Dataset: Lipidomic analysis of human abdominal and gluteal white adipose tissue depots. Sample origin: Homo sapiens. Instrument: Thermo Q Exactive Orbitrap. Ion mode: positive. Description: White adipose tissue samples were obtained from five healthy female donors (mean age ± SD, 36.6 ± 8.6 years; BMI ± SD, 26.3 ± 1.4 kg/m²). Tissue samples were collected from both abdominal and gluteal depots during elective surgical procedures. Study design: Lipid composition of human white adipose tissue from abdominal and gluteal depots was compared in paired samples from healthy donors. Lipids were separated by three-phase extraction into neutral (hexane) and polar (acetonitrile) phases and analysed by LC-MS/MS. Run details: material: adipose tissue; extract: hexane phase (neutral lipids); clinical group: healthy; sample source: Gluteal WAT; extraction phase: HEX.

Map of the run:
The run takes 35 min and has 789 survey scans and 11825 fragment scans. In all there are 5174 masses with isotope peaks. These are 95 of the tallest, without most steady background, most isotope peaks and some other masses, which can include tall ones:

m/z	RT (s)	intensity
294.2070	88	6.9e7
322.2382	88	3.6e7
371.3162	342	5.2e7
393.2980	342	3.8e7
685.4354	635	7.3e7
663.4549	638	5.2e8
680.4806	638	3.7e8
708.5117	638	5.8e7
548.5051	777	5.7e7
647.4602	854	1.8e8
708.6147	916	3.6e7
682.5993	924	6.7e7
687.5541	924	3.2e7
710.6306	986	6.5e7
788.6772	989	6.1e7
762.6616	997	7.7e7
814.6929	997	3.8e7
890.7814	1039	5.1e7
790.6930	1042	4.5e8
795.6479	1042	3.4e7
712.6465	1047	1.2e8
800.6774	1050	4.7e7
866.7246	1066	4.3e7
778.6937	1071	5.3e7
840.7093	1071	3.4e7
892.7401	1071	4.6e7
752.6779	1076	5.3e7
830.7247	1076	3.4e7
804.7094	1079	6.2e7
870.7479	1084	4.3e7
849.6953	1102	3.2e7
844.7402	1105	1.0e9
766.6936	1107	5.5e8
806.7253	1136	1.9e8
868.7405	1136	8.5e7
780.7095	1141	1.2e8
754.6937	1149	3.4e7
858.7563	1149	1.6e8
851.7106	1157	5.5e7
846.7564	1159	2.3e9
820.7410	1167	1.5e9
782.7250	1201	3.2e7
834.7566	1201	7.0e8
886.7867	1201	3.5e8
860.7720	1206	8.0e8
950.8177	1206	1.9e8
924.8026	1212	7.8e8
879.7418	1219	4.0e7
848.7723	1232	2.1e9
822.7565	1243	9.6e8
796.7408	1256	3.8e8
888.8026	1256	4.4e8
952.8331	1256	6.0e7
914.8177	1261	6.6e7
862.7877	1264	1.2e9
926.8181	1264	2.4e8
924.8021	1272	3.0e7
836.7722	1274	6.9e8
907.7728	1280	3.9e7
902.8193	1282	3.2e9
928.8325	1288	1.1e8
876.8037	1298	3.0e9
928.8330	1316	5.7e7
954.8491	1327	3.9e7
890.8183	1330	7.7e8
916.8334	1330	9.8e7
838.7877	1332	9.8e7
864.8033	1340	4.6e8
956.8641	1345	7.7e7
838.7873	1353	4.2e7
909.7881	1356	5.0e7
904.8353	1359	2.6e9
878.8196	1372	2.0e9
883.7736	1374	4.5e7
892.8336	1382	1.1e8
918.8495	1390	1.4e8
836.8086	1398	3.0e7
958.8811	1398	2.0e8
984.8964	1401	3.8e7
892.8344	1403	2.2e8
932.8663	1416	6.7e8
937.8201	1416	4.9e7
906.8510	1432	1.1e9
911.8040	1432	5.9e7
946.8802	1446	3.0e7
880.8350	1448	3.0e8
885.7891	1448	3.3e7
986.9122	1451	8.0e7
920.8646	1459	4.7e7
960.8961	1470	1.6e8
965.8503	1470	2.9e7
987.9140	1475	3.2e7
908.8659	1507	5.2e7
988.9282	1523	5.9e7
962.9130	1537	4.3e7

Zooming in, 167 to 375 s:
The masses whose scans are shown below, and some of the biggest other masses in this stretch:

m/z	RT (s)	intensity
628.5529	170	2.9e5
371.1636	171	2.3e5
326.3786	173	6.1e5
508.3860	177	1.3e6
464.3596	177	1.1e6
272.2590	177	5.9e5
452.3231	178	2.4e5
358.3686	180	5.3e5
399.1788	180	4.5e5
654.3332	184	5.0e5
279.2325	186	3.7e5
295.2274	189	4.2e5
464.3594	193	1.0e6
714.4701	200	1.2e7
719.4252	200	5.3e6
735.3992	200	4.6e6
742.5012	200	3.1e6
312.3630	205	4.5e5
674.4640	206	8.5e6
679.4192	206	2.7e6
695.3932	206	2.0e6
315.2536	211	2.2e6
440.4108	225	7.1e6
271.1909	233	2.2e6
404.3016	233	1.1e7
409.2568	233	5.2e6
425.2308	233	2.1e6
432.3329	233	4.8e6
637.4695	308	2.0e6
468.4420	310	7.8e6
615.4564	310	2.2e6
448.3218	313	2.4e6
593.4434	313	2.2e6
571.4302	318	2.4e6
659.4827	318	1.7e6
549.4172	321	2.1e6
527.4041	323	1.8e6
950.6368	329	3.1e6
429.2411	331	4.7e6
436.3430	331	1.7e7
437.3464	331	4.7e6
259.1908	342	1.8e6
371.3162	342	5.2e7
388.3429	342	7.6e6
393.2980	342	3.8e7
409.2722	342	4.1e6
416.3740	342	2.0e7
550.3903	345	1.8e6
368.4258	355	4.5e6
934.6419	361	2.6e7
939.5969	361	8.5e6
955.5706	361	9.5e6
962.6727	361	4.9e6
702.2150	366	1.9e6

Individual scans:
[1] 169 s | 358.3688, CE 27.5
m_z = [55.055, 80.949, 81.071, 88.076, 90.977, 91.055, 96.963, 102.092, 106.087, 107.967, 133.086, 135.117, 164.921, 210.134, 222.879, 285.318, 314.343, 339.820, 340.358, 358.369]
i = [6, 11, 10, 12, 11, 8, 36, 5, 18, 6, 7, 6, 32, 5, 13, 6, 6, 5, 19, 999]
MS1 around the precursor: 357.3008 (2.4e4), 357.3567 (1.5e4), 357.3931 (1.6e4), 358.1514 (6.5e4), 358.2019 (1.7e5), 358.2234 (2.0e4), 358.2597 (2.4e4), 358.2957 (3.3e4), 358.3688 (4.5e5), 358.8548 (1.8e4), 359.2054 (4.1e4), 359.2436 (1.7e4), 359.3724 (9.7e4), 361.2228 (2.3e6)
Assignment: Ion formula C22H48NO2+; adduct and structure open.

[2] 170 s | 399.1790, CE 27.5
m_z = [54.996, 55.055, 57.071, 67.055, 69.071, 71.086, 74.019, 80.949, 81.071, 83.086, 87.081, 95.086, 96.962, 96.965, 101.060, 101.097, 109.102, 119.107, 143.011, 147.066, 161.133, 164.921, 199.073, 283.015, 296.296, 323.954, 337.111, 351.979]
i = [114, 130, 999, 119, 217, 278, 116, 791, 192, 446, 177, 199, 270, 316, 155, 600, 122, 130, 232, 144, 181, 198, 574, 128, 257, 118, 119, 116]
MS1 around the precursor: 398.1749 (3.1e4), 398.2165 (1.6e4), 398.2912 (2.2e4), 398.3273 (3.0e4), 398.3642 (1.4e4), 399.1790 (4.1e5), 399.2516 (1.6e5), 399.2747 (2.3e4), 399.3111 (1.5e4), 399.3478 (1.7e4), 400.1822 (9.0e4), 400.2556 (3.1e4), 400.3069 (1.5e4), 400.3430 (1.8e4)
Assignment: Likely Tributyl citrate, CCCCOC(=O)CC(O)(CC(=O)OCCCC)C(=O)OCCCC (C18H32O7, [M+K]+). This ion alone may not settle the call.
Peak assignments:
  54.996 CH4K+
  55.055 C4H7+
  57.071 C4H9+
  67.055 C5H7+
  69.071 C5H9+
  71.086 C5H11+
  81.071 C6H9+
  83.086 C6H11+
  87.081 C5H11O+
  95.086 C7H11+
  101.060 C5H9O2+
  101.097 C6H13O+
  109.102 C8H13+
  119.107 C6H15O2+
  143.011 C4H8KO3+
  147.066 C6H11O4+
  161.133 C12H17+
  199.073 C8H16KO3+

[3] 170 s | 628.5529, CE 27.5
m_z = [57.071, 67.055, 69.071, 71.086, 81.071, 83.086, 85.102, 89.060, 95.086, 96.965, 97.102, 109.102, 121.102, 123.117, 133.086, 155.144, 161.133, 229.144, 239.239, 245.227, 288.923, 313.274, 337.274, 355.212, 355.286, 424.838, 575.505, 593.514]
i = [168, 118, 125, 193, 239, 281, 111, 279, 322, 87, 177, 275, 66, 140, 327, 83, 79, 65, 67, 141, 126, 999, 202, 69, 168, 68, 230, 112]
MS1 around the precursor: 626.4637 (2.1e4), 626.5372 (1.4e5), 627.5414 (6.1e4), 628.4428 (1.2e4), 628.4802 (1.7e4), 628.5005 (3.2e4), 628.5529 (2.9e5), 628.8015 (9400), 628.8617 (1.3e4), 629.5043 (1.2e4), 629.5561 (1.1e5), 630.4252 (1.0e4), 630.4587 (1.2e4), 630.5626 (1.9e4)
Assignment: Ion formula probably C37H74NO6+.
Peak assignments:
  57.071 C4H9+
  67.055 C5H7+
  69.071 C5H9+
  71.086 C5H11+
  81.071 C6H9+
  83.086 C6H11+
  85.102 C6H13+
  95.086 C7H11+
  97.102 C7H13+
  109.102 C8H13+
  155.144 C10H19O+
  161.133 C12H17+
  229.144 C12H21O4+
  239.239 C16H31O+
  245.227 C18H29+
  313.274 C19H37O3+
  337.274 C21H37O3+
  355.286 C21H39O4+
  575.505 C37H67O4+

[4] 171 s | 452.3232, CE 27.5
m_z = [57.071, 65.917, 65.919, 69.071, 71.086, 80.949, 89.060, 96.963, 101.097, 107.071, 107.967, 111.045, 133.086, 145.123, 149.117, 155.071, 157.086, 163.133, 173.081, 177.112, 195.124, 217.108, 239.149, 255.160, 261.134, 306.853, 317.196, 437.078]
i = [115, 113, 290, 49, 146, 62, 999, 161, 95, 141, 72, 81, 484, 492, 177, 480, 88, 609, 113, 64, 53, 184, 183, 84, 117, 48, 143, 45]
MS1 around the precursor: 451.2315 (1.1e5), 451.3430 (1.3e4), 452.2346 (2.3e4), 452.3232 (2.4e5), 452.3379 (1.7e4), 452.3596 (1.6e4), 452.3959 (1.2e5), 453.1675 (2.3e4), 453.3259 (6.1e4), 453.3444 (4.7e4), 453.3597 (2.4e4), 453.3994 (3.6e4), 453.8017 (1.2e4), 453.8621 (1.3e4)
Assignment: Likely Bis[2-(2-butoxyethoxy)ethyl] hexandioate, CCCCOCCOCCOC(=O)CCCCC(=O)OCCOCCOCCCC (C22H42O8, [M+NH4]+).
Peak assignments:
  57.071 C4H9+
  69.071 C5H9+
  71.086 C5H11+
  89.060 C4H9O2+
  101.097 C6H13O+
  107.071 C4H11O3+
  111.045 C6H7O2+
  133.086 C6H13O3+
  145.123 C8H17O2+
  155.071 C8H11O3+
  157.086 C8H13O3+
  163.133 C8H19O3+
  173.081 C8H13O4+
  177.112 C8H17O4+
  195.124 C8H19O5+
  217.108 C10H17O5+
  239.149 C10H23O6+
Ranked candidates for C22H42O8 [M+NH4]+:
  Bis[2-(2-butoxyethoxy)ethyl] hexandioate, CCCCOCCOCCOC(=O)CCCCC(=O)OCCOCCOCCCC (71%)
  not listed (29%)

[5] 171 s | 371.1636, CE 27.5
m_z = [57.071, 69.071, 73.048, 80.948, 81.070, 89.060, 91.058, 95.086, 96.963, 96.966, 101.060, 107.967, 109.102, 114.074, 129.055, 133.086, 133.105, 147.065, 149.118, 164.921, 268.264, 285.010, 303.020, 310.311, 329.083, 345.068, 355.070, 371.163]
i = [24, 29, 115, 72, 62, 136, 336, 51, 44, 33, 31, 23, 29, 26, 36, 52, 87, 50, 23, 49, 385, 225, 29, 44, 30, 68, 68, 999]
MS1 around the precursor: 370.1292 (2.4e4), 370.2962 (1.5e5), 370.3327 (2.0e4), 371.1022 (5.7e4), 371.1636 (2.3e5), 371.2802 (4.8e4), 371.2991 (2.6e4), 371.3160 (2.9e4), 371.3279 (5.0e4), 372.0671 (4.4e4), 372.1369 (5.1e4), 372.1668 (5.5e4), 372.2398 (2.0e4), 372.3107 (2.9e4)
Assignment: Low-mass fragments fit 129.055 C6H9O3+, 109.102 C8H13+, 101.060 C5H9O2+, 95.086 C7H11+, 89.060 C4H9O2+, 81.070 C6H9+, 69.071 C5H9+. Formula: undetermined. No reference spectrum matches. The spectrum may be mixed.

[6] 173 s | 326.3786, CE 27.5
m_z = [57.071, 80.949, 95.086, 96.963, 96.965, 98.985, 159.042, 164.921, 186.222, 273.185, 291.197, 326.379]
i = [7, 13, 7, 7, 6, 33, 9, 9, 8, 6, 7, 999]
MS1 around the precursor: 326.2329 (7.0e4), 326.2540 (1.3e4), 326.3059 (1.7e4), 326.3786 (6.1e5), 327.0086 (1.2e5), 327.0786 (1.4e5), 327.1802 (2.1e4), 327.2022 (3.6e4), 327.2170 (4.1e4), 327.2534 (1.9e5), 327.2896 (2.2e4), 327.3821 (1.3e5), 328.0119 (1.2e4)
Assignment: Ion formula probably C22H48N+.

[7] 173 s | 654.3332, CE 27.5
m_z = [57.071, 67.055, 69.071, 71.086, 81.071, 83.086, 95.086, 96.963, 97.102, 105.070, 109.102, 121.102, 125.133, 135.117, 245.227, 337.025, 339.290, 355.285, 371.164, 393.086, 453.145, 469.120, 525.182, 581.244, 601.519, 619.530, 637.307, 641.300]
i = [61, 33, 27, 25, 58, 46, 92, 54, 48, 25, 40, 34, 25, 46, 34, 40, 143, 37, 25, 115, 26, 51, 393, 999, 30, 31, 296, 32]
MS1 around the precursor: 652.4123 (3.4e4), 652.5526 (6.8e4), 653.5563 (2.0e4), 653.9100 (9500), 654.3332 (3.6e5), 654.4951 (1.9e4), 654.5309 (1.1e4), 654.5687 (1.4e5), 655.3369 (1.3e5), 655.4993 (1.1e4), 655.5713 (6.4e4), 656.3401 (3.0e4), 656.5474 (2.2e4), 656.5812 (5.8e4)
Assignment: Ion formula probably C33H54NO8P2+. This spectrum alone may not be enough to confirm it.
Peak assignments:
  57.071 C4H9+
  81.071 C6H9+
  83.086 C6H11+
  95.086 C7H11+
  97.102 C7H13+
  109.102 C8H13+
  339.290 C21H39O3+
  469.120 C21H27O8P2+
  525.182 C25H35O8P2+
  581.244 C29H43O8P2+
  637.307 C33H51O8P2+
Ranked candidates for C33H50O8P2 [M+NH4]+:
  CC(C)(C)c1ccc(OP2(=O)OCC3(CO2)COP(=O)(Oc2ccc(C(C)(C)C)cc2C(C)(C)C)OC3)c(C(C)(C)C)c1 (30%)
  not listed (70%)

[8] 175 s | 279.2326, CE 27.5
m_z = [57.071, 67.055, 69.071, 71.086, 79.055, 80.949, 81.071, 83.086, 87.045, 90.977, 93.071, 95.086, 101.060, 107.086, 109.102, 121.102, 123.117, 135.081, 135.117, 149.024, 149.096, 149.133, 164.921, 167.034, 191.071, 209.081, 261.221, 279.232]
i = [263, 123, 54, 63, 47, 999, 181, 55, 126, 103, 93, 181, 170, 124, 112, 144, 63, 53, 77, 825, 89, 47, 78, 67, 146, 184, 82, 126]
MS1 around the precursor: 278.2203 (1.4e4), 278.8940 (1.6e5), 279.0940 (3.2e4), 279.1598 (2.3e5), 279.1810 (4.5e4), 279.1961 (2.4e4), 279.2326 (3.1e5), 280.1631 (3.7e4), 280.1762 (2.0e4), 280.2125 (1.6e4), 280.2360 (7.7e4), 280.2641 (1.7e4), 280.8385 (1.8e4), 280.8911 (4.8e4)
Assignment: Ion formula C18H31O2+; adduct and structure open. This scan alone may not settle the call. Some main peaks are unassigned, so the spectrum may be mixed. The spectrum may be mixed.

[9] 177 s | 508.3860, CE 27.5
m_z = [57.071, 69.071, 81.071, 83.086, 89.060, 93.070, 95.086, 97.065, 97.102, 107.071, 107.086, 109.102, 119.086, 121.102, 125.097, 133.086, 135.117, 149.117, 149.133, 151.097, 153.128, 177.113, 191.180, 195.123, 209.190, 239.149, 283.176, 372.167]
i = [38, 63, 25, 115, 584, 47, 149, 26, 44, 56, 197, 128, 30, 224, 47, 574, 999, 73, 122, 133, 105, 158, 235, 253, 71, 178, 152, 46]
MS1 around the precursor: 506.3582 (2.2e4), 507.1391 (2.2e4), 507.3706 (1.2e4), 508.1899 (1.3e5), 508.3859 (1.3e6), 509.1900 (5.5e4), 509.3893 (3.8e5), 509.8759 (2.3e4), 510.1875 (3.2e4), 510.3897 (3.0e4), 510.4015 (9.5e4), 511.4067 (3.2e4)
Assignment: Ion C26H54NO8+, likely [M+NH4]+ of C26H50O8; structure open.
Peak assignments:
  69.071 C5H9+
  83.086 C6H11+
  89.060 C4H9O2+
  93.070 C7H9+
  95.086 C7H11+
  97.102 C7H13+
  107.071 C4H11O3+
  107.086 C8H11+
  109.102 C8H13+
  125.097 C8H13O+
  133.086 C6H13O3+
  151.097 C6H15O4+
  153.128 C10H17O+
  177.113 C8H17O4+
  191.180 C14H23+
  195.123 C8H19O5+
  209.190 C14H25O+
  239.149 C10H23O6+
  283.176 C12H27O7+

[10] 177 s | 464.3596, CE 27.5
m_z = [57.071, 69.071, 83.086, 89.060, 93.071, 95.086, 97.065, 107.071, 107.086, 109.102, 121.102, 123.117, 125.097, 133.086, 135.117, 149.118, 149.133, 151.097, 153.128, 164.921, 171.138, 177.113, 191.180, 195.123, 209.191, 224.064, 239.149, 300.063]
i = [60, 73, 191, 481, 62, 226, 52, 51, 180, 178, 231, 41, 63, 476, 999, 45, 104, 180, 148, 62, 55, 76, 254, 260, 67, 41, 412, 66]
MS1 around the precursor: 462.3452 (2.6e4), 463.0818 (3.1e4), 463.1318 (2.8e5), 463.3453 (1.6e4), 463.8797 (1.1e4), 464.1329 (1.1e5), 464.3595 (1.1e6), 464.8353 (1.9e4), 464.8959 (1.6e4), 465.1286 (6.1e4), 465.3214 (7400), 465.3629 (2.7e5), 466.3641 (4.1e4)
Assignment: Ion formula probably C24H50NO7+. This spectrum alone may not be enough to confirm it.
Peak assignments:
  57.071 C4H9+
  69.071 C5H9+
  83.086 C6H11+
  93.071 C7H9+
  95.086 C7H11+
  97.065 C6H9O+
  107.071 C4H11O3+
  107.086 C8H11+
  109.102 C8H13+
  125.097 C8H13O+
  151.097 C6H15O4+
  153.128 C10H17O+
  171.138 C10H19O2+
  191.180 C14H23+
  195.123 C8H19O5+
  209.191 C14H25O+
  239.149 C10H23O6+
Ranked candidates for C24H46O7 [M+NH4]+:
  Tetraethylene glycol di(2-ethylhexanoate), CCCCC(CC)C(=O)OCCOCCOCCOCCOC(=O)C(CC)CCCC (48%)
  2-[2-[2-(2-octanoyloxyethoxy)ethoxy]ethoxy]ethyl octanoate, CCCCCCCC(=O)OCCOCCOCCOCCOC(=O)CCCCCCC (3%)
  not listed (49%)

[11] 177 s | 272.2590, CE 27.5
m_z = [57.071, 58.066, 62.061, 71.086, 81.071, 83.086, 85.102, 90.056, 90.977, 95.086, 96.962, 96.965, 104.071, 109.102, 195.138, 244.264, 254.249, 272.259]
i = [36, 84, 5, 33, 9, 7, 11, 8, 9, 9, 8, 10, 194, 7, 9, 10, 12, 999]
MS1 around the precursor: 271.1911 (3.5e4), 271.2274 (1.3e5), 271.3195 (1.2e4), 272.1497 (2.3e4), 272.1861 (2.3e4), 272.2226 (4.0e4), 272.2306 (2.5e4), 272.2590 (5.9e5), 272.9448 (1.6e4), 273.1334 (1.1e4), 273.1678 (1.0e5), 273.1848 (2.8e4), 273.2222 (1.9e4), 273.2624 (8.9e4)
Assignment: Tentatively 2-(Dodecyldimethylammonio)acetate, CCCCCCCCCCCC[N+](C)(C)CC(=O)[O-] or a related isomer (C16H33NO2, [M+H]+).
Peak assignments:
  57.071 C4H9+
  58.066 C3H8N+
  71.086 C5H11+
  81.071 C6H9+
  85.102 C6H13+
  90.056 C3H8NO2+
  95.086 C7H11+
  104.071 C4H10NO2+
  244.264 C15H34NO+
  254.249 C16H32NO+
  272.259 C16H34NO2+ precursor

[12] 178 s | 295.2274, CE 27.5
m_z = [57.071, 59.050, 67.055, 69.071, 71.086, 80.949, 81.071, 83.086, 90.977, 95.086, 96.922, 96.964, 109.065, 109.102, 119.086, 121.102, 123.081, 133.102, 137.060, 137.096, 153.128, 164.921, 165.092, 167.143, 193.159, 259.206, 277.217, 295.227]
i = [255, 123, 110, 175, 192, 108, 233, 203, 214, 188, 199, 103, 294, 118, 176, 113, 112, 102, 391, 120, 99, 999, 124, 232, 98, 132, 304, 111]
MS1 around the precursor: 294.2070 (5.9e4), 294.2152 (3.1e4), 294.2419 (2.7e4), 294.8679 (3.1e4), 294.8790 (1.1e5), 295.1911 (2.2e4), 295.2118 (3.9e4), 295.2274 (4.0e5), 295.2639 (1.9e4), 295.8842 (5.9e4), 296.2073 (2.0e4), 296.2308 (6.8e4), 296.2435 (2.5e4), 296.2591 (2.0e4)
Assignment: Ion C18H31O3+, likely [M+H]+ of C18H30O3; structure open.
Peak assignments:
  57.071 C4H9+
  59.050 C3H7O+
  67.055 C5H7+
  69.071 C5H9+
  71.086 C5H11+
  81.071 C6H9+
  83.086 C6H11+
  95.086 C7H11+
  109.065 C7H9O+
  109.102 C8H13+
  119.086 C9H11+
  123.081 C8H11O+
  133.102 C10H13+
  137.060 C8H9O2+
  137.096 C9H13O+
  153.128 C10H17O+
  165.092 C10H13O2+
  167.143 C11H19O+
  193.159 C13H21O+
  259.206 C18H27O+
  277.217 C18H29O2+
  295.227 C18H31O3+ precursor

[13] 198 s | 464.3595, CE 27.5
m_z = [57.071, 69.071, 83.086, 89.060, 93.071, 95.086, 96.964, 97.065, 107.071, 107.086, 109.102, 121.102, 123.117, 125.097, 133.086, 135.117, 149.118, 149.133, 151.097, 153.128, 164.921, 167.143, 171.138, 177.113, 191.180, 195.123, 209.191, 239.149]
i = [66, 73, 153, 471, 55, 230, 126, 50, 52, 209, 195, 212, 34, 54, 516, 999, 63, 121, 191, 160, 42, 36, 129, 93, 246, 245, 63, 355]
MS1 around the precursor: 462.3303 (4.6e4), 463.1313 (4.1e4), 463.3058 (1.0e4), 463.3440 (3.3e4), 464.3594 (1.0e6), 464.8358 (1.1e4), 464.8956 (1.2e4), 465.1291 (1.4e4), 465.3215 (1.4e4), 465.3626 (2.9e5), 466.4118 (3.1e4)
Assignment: Ion formula probably C24H50NO7+. This spectrum alone may not be enough to confirm it.
Peak assignments:
  57.071 C4H9+
  69.071 C5H9+
  83.086 C6H11+
  93.071 C7H9+
  95.086 C7H11+
  97.065 C6H9O+
  107.071 C4H11O3+
  107.086 C8H11+
  109.102 C8H13+
  125.097 C8H13O+
  151.097 C6H15O4+
  153.128 C10H17O+
  171.138 C10H19O2+
  191.180 C14H23+
  195.123 C8H19O5+
  209.191 C14H25O+
  239.149 C10H23O6+
Ranked candidates for C24H46O7 [M+NH4]+:
  Tetraethylene glycol di(2-ethylhexanoate), CCCCC(CC)C(=O)OCCOCCOCCOCCOC(=O)C(CC)CCCC (48%)
  2-[2-[2-(2-octanoyloxyethoxy)ethoxy]ethoxy]ethyl octanoate, CCCCCCCC(=O)OCCOCCOCCOCCOC(=O)CCCCCCC (3%)
  not listed (49%)

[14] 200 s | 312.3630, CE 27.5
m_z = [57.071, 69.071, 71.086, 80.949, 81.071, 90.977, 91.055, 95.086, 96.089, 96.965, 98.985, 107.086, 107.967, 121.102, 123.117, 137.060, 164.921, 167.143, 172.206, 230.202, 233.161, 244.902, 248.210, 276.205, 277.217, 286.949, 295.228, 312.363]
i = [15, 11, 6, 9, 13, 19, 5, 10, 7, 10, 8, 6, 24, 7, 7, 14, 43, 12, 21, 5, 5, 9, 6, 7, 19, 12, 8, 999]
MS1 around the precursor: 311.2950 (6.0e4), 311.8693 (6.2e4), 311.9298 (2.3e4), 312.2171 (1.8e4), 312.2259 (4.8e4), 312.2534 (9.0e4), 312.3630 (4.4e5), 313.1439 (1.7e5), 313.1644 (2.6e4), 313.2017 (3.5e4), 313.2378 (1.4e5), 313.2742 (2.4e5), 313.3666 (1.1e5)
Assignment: Ion formula probably C21H46N+. This spectrum alone may not be enough to confirm it.

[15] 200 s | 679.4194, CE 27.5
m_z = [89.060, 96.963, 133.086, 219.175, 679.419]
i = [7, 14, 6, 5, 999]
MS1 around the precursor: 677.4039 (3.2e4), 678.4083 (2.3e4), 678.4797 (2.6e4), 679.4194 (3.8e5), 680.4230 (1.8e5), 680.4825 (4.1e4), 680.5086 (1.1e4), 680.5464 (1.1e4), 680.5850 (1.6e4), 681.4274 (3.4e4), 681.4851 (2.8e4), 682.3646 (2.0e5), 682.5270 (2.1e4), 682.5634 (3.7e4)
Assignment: Ion formula C39H60NaO8+; adduct and structure open. Class: Benzene and substituted derivatives. This ion alone may not settle the call.
Peak assignments:
  219.175 C15H23O+
  679.419 C39H60NaO8+ precursor

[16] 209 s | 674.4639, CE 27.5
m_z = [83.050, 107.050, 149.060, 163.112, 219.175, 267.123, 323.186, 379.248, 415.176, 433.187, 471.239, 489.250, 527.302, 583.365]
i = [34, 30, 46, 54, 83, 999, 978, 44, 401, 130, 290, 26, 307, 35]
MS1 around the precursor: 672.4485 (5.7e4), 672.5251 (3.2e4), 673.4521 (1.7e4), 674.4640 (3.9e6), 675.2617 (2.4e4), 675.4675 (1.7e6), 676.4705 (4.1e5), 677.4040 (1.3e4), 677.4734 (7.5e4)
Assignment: Comes out with scan 15, and the two masses fit one molecule, C39H60O8, as [M+Na]+ there and [M+NH4]+ here. Likely CC(C)(C)c1cc(CCC(=O)OCC(CO)(CO)COC(=O)CCc2cc(C(C)(C)C)c(O)c(C(C)(C)C)c2)cc(C(C)(C)C)c1O (C39H60O8, [M+NH4]+).
Peak assignments:
  149.060 C9H9O2+
  163.112 C11H15O+
  219.175 C15H23O+
  267.123 C14H19O5+
  323.186 C18H27O5+
  433.187 C23H29O8+
Ranked candidates for C39H60O8 [M+NH4]+:
  CC(C)(C)c1cc(CCC(=O)OCC(CO)(CO)COC(=O)CCc2cc(C(C)(C)C)c(O)c(C(C)(C)C)c2)cc(C(C)(C)C)c1O (77%)
  not listed (23%)

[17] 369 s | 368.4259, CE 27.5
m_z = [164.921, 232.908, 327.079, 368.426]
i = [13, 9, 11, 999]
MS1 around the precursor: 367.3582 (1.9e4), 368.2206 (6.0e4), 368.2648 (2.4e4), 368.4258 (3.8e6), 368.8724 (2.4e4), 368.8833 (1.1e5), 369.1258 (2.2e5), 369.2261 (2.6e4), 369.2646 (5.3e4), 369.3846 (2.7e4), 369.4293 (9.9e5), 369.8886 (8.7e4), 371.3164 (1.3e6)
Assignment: Ion formula probably C25H54N+.

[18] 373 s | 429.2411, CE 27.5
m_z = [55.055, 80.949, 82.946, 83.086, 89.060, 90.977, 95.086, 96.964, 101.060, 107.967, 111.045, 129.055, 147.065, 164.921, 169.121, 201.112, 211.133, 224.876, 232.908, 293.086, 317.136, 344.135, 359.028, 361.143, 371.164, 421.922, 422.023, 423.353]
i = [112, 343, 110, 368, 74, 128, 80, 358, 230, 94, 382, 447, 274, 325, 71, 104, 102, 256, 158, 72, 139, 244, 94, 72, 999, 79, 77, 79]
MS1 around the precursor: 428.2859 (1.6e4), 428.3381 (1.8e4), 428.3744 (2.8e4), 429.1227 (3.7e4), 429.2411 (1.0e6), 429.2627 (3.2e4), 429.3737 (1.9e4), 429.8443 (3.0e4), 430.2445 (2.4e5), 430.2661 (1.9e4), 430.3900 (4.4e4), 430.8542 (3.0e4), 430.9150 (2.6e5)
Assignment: Probably not a sample metabolite as such: magnesium adduct ion, MgC14H37N4O9+. This scan alone may not settle the call.

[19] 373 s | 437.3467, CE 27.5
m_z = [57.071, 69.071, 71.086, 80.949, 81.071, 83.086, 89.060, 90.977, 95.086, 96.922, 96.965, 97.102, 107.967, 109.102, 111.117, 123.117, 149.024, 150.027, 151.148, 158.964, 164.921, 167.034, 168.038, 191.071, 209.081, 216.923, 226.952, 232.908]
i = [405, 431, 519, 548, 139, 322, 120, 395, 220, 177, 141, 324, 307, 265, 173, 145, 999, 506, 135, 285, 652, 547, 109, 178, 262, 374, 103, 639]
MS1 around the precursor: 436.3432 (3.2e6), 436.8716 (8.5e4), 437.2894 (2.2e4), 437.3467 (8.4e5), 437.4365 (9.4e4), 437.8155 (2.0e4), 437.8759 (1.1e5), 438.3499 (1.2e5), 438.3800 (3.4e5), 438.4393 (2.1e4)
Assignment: Tentatively Diisononyl phthalate, CC(C)CCCCCCOC(=O)c1ccccc1C(=O)OCCCCCCC(C)C or a related isomer (C26H42O4, [M+NH4]+). The selected precursor is its M+1 isotope peak.

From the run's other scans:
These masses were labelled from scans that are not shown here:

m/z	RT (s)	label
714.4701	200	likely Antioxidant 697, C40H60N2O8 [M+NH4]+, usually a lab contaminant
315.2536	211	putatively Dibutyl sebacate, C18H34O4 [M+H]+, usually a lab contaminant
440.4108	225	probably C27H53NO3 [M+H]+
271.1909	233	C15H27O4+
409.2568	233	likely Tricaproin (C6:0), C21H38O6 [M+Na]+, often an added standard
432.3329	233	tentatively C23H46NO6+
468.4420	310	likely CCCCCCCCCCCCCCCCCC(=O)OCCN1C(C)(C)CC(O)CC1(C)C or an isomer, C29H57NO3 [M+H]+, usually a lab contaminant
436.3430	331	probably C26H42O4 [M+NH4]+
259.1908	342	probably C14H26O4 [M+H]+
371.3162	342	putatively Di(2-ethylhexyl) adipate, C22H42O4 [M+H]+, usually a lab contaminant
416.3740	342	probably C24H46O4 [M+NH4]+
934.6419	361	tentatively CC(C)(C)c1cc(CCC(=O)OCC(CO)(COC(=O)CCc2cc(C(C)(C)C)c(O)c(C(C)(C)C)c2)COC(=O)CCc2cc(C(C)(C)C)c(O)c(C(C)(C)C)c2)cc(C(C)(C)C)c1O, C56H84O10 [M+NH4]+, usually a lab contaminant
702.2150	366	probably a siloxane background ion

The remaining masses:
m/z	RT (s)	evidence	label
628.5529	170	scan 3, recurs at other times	tentatively C37H74NO6+ (perhaps background, or a peak's tail)
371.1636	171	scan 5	unassigned
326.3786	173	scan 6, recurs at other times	tentatively C22H48N+ (perhaps background, or a peak's tail)
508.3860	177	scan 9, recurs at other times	probably C26H50O8 [M+NH4]+ (perhaps background, or a peak's tail)
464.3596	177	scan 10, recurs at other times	tentatively C24H50NO7+ (perhaps background, or a peak's tail)
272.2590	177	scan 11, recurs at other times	tentatively 2-(Dodecyldimethylammonio)acetate or an isomer, C16H33NO2 [M+H]+, usually a lab contaminant (perhaps background, or a peak's tail)
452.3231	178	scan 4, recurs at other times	likely Bis[2-(2-butoxyethoxy)ethyl] hexandioate, C22H42O8 [M+NH4]+, usually a lab contaminant (perhaps background, or a peak's tail)
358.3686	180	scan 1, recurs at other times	probably C22H48NO2+ (perhaps background, or a peak's tail)
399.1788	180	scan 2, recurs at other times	likely Tributyl citrate, C18H32O7 [M+K]+, usually a lab contaminant (perhaps background, or a peak's tail)
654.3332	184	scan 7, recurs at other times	tentatively C33H54NO8P2+ (perhaps background, or a peak's tail)
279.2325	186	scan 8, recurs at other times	probably C18H31O2+ (the spectrum may be mixed) (perhaps background, or a peak's tail)
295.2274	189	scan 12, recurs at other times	probably C18H30O3 [M+H]+ (perhaps background, or a peak's tail)
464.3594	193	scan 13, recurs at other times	tentatively C24H50NO7+ (perhaps background, or a peak's tail)
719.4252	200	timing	probably [M+Na]+ of the molecule that gives 714.4701 (likely Antioxidant 697), usually a lab contaminant
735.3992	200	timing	probably [M+K]+ of the molecule that gives 714.4701 (likely Antioxidant 697), usually a lab contaminant
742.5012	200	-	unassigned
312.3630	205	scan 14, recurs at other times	tentatively C21H46N+ (perhaps background, or a peak's tail)
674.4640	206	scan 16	likely CC(C)(C)c1cc(CCC(=O)OCC(CO)(CO)COC(=O)CCc2cc(C(C)(C)C)c(O)c(C(C)(C)C)c2)cc(C(C)(C)C)c1O, C39H60O8 [M+NH4]+, usually a lab contaminant
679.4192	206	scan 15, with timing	probably [M+Na]+ of the molecule that gives 674.4640 (C39H60O8), usually a lab contaminant
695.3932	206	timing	probably [M+K]+ of the molecule that gives 674.4640 (C39H60O8), usually a lab contaminant
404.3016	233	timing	probably [M+NH4]+ of the molecule that gives 409.2568 (likely Tricaproin (C6:0)), often an added standard
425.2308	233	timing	probably [M+K]+ of the molecule that gives 409.2568 (likely Tricaproin (C6:0)), often an added standard
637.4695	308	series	probably an ethoxylated polymer, one of a series with steps of C2H4O
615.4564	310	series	probably an ethoxylated polymer, one of a series with steps of C2H4O
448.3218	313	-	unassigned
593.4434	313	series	probably an ethoxylated polymer, one of a series with steps of C2H4O
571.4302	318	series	probably an ethoxylated polymer, one of a series with steps of C2H4O
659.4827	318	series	probably an ethoxylated polymer, one of a series with steps of C2H4O
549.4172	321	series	probably an ethoxylated polymer, one of a series with steps of C2H4O
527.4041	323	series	probably an ethoxylated polymer, one of a series with steps of C2H4O
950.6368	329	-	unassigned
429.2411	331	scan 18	probably a magnesium adduct ion
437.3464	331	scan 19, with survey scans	probably an isotope peak of 436.3430
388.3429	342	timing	probably [M+NH4]+ of the molecule that gives 371.3162 (putatively Di(2-ethylhexyl) adipate), usually a lab contaminant
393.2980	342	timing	probably [M+Na]+ of the molecule that gives 371.3162 (putatively Di(2-ethylhexyl) adipate), usually a lab contaminant
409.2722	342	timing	probably [M+K]+ of the molecule that gives 371.3162 (putatively Di(2-ethylhexyl) adipate), usually a lab contaminant
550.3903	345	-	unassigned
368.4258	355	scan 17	tentatively C25H54N+
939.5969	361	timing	probably [M+Na]+ of the molecule that gives 934.6419 (C56H84O10), usually a lab contaminant
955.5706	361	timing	probably [M+K]+ of the molecule that gives 934.6419 (C56H84O10), usually a lab contaminant
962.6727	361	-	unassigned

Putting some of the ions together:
- At 200 s, 3 masses probably come from one molecule, likely Antioxidant 697 (C40H60N2O8), usually a lab contaminant: 714.4701 [M+NH4]+, 719.4252 [M+Na]+ and 735.3992 [M+K]+.
- At 206 s, 3 masses probably come from one molecule, likely CC(C)(C)c1cc(CCC(=O)OCC(CO)(CO)COC(=O)CCc2cc(C(C)(C)C)c(O)c(C(C)(C)C)c2)cc(C(C)(C)C)c1O (C39H60O8), usually a lab contaminant: 674.4640 [M+NH4]+, 679.4192 [M+Na]+ and 695.3932 [M+K]+.
- At 233 s, 3 masses probably come from one molecule, likely Tricaproin (C6:0) (C21H38O6), often an added standard: 409.2568 [M+Na]+, 404.3016 [M+NH4]+ and 425.2308 [M+K]+.
- At 342 s, 4 masses probably come from one molecule, putatively Di(2-ethylhexyl) adipate (C22H42O4), usually a lab contaminant: 371.3162 [M+H]+, 393.2980 [M+Na]+, 388.3429 [M+NH4]+ and 409.2722 [M+K]+.
- At 361 s, 3 masses probably come from one molecule, tentatively CC(C)(C)c1cc(CCC(=O)OCC(CO)(COC(=O)CCc2cc(C(C)(C)C)c(O)c(C(C)(C)C)c2)COC(=O)CCc2cc(C(C)(C)C)c(O)c(C(C)(C)C)c2)cc(C(C)(C)C)c1O (C56H84O10), usually a lab contaminant: 934.6419 [M+NH4]+, 939.5969 [M+Na]+ and 955.5706 [M+K]+.